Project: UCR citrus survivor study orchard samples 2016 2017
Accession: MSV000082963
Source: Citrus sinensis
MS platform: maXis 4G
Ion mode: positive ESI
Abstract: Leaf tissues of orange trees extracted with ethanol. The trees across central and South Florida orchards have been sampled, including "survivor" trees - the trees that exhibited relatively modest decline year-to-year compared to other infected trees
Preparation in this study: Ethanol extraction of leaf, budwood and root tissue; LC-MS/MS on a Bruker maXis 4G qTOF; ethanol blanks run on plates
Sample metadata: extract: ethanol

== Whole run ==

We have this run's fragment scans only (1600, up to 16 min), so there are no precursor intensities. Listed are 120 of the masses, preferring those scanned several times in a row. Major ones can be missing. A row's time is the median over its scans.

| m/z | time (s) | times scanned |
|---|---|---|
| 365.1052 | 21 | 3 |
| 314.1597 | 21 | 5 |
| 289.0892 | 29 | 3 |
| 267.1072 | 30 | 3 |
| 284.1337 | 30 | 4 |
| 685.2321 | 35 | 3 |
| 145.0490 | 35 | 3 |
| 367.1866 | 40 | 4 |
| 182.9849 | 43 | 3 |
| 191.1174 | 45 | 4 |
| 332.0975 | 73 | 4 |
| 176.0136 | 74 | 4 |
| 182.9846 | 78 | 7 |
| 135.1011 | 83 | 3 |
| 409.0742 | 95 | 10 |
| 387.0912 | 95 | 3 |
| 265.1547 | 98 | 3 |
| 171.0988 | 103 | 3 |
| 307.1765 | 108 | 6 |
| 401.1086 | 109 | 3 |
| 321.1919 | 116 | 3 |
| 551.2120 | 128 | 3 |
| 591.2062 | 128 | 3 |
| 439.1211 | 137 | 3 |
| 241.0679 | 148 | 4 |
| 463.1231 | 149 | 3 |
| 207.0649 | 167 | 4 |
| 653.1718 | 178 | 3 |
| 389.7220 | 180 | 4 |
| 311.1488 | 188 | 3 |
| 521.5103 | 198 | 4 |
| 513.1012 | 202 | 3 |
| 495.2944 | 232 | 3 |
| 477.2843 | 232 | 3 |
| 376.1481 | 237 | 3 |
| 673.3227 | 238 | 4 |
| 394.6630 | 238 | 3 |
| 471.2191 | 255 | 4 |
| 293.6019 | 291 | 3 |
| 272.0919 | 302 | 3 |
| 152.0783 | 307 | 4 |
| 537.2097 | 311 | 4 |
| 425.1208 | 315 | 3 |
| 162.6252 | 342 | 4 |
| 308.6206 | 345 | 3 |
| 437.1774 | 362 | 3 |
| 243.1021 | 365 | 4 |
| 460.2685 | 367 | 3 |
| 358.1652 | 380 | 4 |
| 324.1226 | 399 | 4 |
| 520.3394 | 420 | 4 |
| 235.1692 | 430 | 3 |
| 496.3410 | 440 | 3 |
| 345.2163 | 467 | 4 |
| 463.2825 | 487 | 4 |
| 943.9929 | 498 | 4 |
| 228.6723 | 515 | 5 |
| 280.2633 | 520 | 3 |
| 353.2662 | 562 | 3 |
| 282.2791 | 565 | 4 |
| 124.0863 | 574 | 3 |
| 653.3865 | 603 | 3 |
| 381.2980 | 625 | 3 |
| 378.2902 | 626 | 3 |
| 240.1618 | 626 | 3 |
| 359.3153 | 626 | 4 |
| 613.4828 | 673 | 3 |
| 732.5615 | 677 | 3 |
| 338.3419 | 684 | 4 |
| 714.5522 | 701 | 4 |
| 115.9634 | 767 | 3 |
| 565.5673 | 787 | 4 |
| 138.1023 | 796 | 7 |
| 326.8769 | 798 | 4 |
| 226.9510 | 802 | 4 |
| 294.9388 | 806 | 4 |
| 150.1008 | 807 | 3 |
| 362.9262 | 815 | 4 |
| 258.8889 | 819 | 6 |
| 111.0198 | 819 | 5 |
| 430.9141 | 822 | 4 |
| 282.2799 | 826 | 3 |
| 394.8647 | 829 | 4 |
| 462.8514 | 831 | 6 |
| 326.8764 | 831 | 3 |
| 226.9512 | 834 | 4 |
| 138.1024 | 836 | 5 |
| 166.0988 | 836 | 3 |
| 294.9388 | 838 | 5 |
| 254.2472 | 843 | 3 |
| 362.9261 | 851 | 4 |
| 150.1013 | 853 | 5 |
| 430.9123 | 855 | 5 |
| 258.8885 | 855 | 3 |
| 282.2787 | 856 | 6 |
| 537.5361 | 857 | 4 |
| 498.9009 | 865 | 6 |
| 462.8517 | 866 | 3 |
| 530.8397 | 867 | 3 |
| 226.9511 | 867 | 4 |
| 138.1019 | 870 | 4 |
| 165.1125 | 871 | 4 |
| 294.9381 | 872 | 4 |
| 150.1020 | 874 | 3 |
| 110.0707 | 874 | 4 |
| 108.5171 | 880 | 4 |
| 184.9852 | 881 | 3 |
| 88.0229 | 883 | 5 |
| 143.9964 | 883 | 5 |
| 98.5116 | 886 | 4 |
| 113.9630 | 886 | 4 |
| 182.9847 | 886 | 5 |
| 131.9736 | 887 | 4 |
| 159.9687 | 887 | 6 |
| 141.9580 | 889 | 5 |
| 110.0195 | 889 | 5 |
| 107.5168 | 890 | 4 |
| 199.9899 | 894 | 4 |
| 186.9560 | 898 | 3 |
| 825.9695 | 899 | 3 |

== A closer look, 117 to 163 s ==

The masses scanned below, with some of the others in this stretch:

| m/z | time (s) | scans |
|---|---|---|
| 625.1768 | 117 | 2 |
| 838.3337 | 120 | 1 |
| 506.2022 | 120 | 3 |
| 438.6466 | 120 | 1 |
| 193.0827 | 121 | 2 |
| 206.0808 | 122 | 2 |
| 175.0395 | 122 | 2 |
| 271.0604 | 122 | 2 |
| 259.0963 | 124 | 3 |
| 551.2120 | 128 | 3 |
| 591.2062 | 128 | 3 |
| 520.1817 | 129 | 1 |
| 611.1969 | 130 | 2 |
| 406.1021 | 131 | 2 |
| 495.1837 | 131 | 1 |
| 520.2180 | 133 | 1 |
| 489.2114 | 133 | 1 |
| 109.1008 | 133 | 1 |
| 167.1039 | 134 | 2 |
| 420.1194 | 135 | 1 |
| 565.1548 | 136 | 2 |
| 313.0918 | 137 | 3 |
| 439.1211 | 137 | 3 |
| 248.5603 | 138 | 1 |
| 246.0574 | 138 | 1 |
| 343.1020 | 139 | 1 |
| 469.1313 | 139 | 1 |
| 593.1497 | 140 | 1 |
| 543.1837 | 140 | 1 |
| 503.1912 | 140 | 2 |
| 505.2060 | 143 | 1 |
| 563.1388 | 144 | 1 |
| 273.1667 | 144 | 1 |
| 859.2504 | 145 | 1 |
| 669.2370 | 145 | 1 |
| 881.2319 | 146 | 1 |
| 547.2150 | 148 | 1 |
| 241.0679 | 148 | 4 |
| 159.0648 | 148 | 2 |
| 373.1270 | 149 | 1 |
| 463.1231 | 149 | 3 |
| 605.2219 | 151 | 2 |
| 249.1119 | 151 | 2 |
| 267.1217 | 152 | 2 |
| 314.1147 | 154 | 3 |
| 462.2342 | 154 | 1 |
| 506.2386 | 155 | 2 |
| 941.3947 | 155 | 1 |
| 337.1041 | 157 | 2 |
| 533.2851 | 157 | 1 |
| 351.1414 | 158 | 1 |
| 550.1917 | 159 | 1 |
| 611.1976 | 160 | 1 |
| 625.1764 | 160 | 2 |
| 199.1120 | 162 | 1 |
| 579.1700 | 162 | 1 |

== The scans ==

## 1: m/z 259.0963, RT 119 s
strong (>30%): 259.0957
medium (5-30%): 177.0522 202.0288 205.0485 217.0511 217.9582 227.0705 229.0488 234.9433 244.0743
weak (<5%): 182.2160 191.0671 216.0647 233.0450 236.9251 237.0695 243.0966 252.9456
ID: Composition C15H15O4+; not identified further.

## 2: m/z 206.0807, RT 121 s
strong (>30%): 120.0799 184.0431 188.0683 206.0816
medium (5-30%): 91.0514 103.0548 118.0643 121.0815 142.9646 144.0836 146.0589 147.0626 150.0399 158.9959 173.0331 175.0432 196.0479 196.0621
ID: Composition C11H12NO3+; not identified further. This scan alone may not settle the call.

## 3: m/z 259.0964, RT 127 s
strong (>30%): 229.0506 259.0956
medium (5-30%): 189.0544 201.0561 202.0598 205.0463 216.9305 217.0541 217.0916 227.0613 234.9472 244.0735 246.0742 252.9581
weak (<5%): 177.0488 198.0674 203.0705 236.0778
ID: Composition C15H15O4+; not identified further.

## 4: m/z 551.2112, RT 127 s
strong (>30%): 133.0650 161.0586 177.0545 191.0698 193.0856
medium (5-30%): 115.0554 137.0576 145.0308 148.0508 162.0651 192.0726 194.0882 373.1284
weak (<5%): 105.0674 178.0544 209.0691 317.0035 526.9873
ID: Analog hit: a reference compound | COc1ccc(C(OC2OC(CO)C(O)C(O)C2O)C(CO)Oc2ccc(C=CCO)cc2OC)cc1O | [M+H-H2O]+ | delta +30.0106 | +CH2O. That gives C27H35O12+. The formula is firmer than the structure.
Peak formulas, by exact mass: m/z 115.0554 C9H7+ | m/z 133.0650 C9H9O+ | m/z 161.0586 C10H9O2+ | m/z 177.0545 C10H9O3+ | m/z 191.0698 C11H11O3+ | m/z 193.0856 C11H13O3+

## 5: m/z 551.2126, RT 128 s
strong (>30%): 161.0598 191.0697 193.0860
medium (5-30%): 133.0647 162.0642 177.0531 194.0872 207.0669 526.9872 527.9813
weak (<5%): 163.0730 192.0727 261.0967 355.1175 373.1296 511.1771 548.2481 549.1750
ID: Best ion formula, uncertain: C27H35O12+. (p = 0.79).
Peak formulas, by exact mass: m/z 133.0647 C9H9O+ | m/z 161.0598 C10H9O2+ | m/z 177.0531 C10H9O3+ | m/z 191.0697 C11H11O3+ | m/z 193.0860 C11H13O3+ | m/z 261.0967 C11H17O7+ | m/z 355.1175 C20H19O6+ | m/z 373.1296 C20H21O7+ | m/z 511.1771 C24H31O12+

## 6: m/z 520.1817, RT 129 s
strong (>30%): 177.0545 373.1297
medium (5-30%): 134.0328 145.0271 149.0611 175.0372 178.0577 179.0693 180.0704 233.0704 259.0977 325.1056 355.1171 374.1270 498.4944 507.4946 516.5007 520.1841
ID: Composition C25H30NO11+; not identified further. (p = 0.97).
Peak formulas, by exact mass: m/z 145.0271 C9H5O2+ | m/z 175.0372 C10H7O3+ | m/z 177.0545 C10H9O3+ | m/z 179.0693 C10H11O3+ | m/z 259.0977 C15H15O4+ | m/z 325.1056 C19H17O5+ | m/z 355.1171 C20H19O6+ | m/z 373.1297 C20H21O7+ | m/z 520.1841 precursor

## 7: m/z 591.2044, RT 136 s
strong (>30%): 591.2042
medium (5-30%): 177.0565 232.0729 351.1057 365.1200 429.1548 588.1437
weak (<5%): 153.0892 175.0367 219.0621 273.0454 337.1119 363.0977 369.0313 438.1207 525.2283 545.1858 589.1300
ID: Mass differences fit C6H10O5 to 429.1548.

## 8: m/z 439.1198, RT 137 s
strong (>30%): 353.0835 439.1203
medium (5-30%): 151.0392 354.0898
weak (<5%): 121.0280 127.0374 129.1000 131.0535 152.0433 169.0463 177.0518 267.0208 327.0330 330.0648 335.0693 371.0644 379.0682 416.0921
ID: C18H24NaO11+; most likely C18H24O11 as [M+Na]+. No structure assigned. (p = 0.91).
Chance of each structure for C18H24O11 [M+Na]+: COc1cc(C(=O)OCC2OC(OC(C)(C)C(=O)O)C(O)C(O)C2O)ccc1O (in silico), p=22% | not listed, p=78%
Peak formulas, by exact mass: m/z 151.0392 C8H7O3+ | m/z 439.1203 precursor

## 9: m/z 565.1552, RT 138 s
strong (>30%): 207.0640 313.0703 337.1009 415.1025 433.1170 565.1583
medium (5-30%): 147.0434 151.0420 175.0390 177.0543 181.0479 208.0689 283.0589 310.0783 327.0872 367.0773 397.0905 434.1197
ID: C26H29O14+; most likely C26H28O14 as [M+H]+. No structure assigned. (p = 0.93).
Chance of each structure for C26H28O14 [M+H]+: O=c1cc(-c2ccc(O)cc2)oc2c(C3OC(CO)C(O)C(O)C3OC3OCC(O)C(O)C3O)c(O)cc(O)c12, p=6% | O=c1cc(-c2ccc(O)cc2)oc2c(C3OC(CO)C(O)C(O)C3OC3OC(CO)C(O)C3O)c(O)cc(O)c12, p=4% | not listed, p=90%
Peak formulas, by exact mass: m/z 147.0434 C9H7O2+ | m/z 175.0390 C10H7O3+ | m/z 177.0543 C10H9O3+ | m/z 181.0479 C9H9O4+ | m/z 207.0640 C11H11O4+ | m/z 283.0589 C16H11O5+ | m/z 313.0703 C17H13O6+ | m/z 327.0872 C18H15O6+ | m/z 397.0905 C21H17O8+ | m/z 415.1025 C21H19O9+ | m/z 565.1583 precursor

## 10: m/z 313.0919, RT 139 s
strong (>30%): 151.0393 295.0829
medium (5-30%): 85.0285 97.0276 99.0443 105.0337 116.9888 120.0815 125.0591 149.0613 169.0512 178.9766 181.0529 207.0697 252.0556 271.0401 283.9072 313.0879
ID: Mass differences fit H2O to 295.0829, C6H10O5 to 151.0393. Low-mass fragments fit 120.0815 C8H10N+, 85.0285 C4H5O2+.

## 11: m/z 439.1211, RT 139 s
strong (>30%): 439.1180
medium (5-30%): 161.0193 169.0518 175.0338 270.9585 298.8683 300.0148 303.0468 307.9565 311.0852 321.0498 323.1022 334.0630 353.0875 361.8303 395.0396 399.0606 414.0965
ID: Composition C18H24NaO11+; not identified further. This scan alone may not settle the call.

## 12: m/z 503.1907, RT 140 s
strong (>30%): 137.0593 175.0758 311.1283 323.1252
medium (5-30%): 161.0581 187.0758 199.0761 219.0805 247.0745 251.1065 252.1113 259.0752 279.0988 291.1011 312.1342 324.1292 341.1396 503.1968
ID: Composition C26H31O10+; not identified further. (p = 1.00).
Peak formulas, by exact mass: m/z 137.0593 C8H9O2+ | m/z 161.0581 C10H9O2+ | m/z 175.0758 C11H11O2+ | m/z 187.0758 C12H11O2+ | m/z 199.0761 C13H11O2+ | m/z 219.0805 C16H11O+ | m/z 247.0745 C17H11O2+ | m/z 251.1065 C17H15O2+ | m/z 259.0752 C18H11O2+ | m/z 279.0988 C18H15O3+ | m/z 291.1011 C19H15O3+ | m/z 311.1283 C19H19O4+ | m/z 323.1252 C20H19O4+ | m/z 341.1396 C20H21O5+

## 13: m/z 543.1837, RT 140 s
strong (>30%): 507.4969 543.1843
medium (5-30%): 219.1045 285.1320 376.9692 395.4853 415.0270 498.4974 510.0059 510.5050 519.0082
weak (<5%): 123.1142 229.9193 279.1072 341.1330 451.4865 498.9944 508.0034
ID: Best ion formula, uncertain: C26H32NaO11+.

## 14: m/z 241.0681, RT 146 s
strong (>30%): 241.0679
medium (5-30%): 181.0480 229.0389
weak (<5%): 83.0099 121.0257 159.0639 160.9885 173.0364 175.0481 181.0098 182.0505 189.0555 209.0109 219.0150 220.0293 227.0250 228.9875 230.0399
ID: [M+Na]+ of C9H14O6; best candidate, uncertain: triacetin, CC(=O)OCC(COC(C)=O)OC(C)=O. (p = 0.57).
Chance of each structure for C9H14O6 [M+Na]+: triacetin, CC(=O)OCC(COC(C)=O)OC(C)=O, p=57% | dimethyl 3-acetyloxypentanedioate, COC(=O)CC(CC(=O)OC)OC(C)=O, p=7% | not listed, p=36%
Peak formulas, by exact mass: m/z 83.0099 C2H4NaO2+ | m/z 121.0257 C5H6NaO2+ | m/z 181.0098 C6H6NaO5+ | m/z 181.0480 C7H10NaO4+ | m/z 241.0679 precursor

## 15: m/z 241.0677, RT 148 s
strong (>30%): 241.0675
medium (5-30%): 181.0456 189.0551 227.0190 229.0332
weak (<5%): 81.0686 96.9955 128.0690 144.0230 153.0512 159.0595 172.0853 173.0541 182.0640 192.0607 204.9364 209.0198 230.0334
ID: Composition C9H14NaO6+; not identified further. This scan alone may not settle the call.

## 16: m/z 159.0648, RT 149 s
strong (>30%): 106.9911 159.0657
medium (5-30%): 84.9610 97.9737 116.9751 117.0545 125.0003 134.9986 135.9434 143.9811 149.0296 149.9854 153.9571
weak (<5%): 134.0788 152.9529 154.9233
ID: Composition C7H11O4+; not identified further. This scan alone may not settle the call.

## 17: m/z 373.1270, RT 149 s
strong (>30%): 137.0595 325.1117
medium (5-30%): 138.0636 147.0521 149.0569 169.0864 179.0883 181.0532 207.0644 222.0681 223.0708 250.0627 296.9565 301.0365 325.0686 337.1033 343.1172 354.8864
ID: Best ion formula, uncertain: C20H21O7+. This ion alone may not settle the call. (p = 0.53).
Peak formulas, by exact mass: m/z 137.0595 C8H9O2+ | m/z 169.0864 C9H13O3+ | m/z 207.0644 C11H11O4+ | m/z 301.0365 C15H9O7+ | m/z 325.0686 C18H13O6+ | m/z 343.1172 C19H19O6+

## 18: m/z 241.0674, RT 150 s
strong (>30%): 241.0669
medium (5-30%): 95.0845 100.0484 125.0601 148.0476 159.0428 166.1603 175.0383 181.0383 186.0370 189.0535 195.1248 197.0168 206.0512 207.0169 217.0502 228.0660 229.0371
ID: Composition C9H14NaO6+; not identified further. This scan alone may not settle the call.

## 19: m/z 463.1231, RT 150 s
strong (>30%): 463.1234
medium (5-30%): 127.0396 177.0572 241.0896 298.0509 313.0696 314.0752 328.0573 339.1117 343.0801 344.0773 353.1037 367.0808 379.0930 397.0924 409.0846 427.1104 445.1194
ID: Composition C22H23O11+; not identified further.

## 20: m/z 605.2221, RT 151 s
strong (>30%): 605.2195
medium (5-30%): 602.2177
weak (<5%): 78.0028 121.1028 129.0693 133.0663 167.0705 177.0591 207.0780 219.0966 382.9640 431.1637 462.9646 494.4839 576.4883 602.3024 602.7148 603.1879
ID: Best ion formula, uncertain: C28H38NaO13+. This scan alone may not settle the call.

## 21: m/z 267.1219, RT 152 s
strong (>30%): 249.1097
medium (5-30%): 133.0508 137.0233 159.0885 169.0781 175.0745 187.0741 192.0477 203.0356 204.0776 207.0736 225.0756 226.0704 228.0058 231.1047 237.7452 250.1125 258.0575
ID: Best ion formula, uncertain: C14H19O5+. (p = 0.82).
Peak formulas, by exact mass: m/z 137.0233 C7H5O3+ | m/z 175.0745 C11H11O2+ | m/z 187.0741 C12H11O2+ | m/z 225.0756 C11H13O5+ | m/z 249.1097 C14H17O4+

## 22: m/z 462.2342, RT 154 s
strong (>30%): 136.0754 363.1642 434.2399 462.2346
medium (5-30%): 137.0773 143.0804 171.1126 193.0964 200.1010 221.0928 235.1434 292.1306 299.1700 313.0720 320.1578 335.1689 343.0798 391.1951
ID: C22H32N5O6+; most likely C22H31N5O6 as [M+H]+. No structure assigned. (p = 0.98).
Peak formulas, by exact mass: m/z 136.0754 C8H10NO+ | m/z 143.0804 C6H11N2O2+ | m/z 171.1126 C8H15N2O2+ | m/z 193.0964 C10H13N2O2+ | m/z 200.1010 C8H14N3O3+ | m/z 221.0928 C11H13N2O3+ | m/z 235.1434 C13H19N2O2+ | m/z 299.1700 C13H23N4O4+ | m/z 335.1689 C16H23N4O4+ | m/z 363.1642 C17H23N4O5+ | m/z 391.1951 C19H27N4O5+ | m/z 434.2399 C21H32N5O5+ | m/z 462.2346 precursor

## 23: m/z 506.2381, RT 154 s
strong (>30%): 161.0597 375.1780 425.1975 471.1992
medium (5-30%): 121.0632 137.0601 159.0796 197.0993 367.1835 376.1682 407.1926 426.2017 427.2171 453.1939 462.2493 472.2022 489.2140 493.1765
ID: C26H36NO9+; most likely C26H32O9 as [M+NH4]+. No structure assigned. (p = 0.94).
Chance of each structure for C26H32O9 [M+NH4]+: Limonoate A-ring-lactone, CC1(C)OC2CC(=O)OCC23C1CC(=O)C1(C)C3CCC(C)(C(O)c2ccoc2)C12OC2C(=O)O, p=7% | CC1(C)OC(=O)CC(O)C2(C)C1CC(=O)C1(C)C2C(O)CC2(C)C(c3ccoc3)OC(=O)C3OC321, p=4% | not listed, p=89%
Peak formulas, by exact mass: m/z 121.0632 C8H9O+ | m/z 137.0601 C8H9O2+ | m/z 159.0796 C11H11O+ | m/z 161.0597 C10H9O2+ | m/z 375.1780 C21H27O6+ | m/z 425.1975 C25H29O6+ | m/z 453.1939 C26H29O7+ | m/z 462.2493 C25H36NO7+ | m/z 471.1992 C26H31O8+ | m/z 489.2140 C26H33O9+

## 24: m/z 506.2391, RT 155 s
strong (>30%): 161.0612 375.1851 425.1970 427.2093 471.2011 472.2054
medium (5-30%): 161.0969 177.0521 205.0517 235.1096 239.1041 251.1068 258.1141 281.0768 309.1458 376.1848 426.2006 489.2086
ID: Best ion formula, uncertain: C26H36NO9+. (p = 0.86).
Peak formulas, by exact mass: m/z 161.0969 C11H13O+ | m/z 235.1096 C17H15O+ | m/z 251.1068 C17H15O2+ | m/z 258.1141 C15H16NO3+ | m/z 309.1458 C20H21O3+ | m/z 425.1970 C25H29O6+ | m/z 427.2093 C25H31O6+ | m/z 471.2011 C26H31O8+ | m/z 489.2086 C26H33O9+

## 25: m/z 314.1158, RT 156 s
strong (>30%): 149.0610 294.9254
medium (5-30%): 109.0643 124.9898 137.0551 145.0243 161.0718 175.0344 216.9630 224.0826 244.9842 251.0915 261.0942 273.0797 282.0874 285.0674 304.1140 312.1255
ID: Mass differences fit CH4O to 282.0874.

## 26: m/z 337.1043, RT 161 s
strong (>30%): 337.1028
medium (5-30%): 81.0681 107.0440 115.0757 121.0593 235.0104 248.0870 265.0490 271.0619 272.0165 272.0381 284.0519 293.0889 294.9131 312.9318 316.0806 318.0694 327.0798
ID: Best ion formula, uncertain: C18H18NaO5+. This ion alone may not settle the call.

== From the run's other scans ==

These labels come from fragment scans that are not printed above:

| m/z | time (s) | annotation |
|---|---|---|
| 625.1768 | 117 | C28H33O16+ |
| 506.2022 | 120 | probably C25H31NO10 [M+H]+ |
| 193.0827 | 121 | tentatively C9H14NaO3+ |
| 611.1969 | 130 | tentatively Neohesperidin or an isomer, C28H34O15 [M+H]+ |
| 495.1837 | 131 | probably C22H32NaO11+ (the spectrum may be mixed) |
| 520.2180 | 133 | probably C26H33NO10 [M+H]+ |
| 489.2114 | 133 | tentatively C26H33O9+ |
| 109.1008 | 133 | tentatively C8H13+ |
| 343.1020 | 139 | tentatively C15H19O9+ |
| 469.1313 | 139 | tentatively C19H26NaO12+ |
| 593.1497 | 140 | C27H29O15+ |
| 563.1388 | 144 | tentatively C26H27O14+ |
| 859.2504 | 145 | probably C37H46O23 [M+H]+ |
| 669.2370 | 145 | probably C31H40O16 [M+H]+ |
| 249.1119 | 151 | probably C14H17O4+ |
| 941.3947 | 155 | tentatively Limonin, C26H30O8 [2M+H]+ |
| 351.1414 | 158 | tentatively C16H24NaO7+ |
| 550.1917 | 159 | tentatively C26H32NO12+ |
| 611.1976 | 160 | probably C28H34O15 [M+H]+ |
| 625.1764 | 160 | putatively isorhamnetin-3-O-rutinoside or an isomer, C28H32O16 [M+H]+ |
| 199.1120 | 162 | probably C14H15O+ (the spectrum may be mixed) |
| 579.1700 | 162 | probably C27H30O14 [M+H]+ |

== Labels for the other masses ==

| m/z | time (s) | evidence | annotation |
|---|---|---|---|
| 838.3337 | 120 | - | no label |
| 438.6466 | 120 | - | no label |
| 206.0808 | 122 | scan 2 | probably C11H12NO3+ |
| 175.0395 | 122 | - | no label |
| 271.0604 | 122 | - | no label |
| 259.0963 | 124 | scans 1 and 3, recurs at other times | probably C15H15O4+ (perhaps background, or a peak's tail) |
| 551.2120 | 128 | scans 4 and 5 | C27H35O12+ |
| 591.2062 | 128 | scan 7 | no label |
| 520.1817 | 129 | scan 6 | C25H30NO11+ |
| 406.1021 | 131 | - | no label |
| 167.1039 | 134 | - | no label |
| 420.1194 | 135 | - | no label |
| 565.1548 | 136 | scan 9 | probably C26H28O14 [M+H]+ |
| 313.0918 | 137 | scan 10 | no label |
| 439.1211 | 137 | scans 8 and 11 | probably C18H24O11 [M+Na]+ |
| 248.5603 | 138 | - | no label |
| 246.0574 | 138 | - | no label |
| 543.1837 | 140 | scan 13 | tentatively C26H32NaO11+ |
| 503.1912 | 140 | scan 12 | C26H31O10+ |
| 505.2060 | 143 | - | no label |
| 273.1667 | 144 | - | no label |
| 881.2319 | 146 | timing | probably [M+Na]+ of the molecule that gives 859.2504 (C37H46O23) |
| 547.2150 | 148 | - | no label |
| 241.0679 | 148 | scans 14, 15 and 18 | tentatively triacetin, C9H14O6 [M+Na]+ |
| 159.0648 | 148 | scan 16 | probably C7H11O4+ |
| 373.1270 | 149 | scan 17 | tentatively C20H21O7+ |
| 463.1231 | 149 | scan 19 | probably C22H23O11+ |
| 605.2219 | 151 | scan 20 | tentatively C28H38NaO13+ |
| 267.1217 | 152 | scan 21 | tentatively C14H19O5+ |
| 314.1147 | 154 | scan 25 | no label |
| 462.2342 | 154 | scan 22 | probably C22H31N5O6 [M+H]+ |
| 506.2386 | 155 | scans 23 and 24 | probably C26H32O9 [M+NH4]+ |
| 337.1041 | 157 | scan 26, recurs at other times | tentatively C18H18NaO5+ (perhaps background, or a peak's tail) |
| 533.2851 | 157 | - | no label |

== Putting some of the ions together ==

- At 145 s, 2 masses probably come from one molecule, C37H46O23: 859.2504 [M+H]+ and 881.2319 [M+Na]+.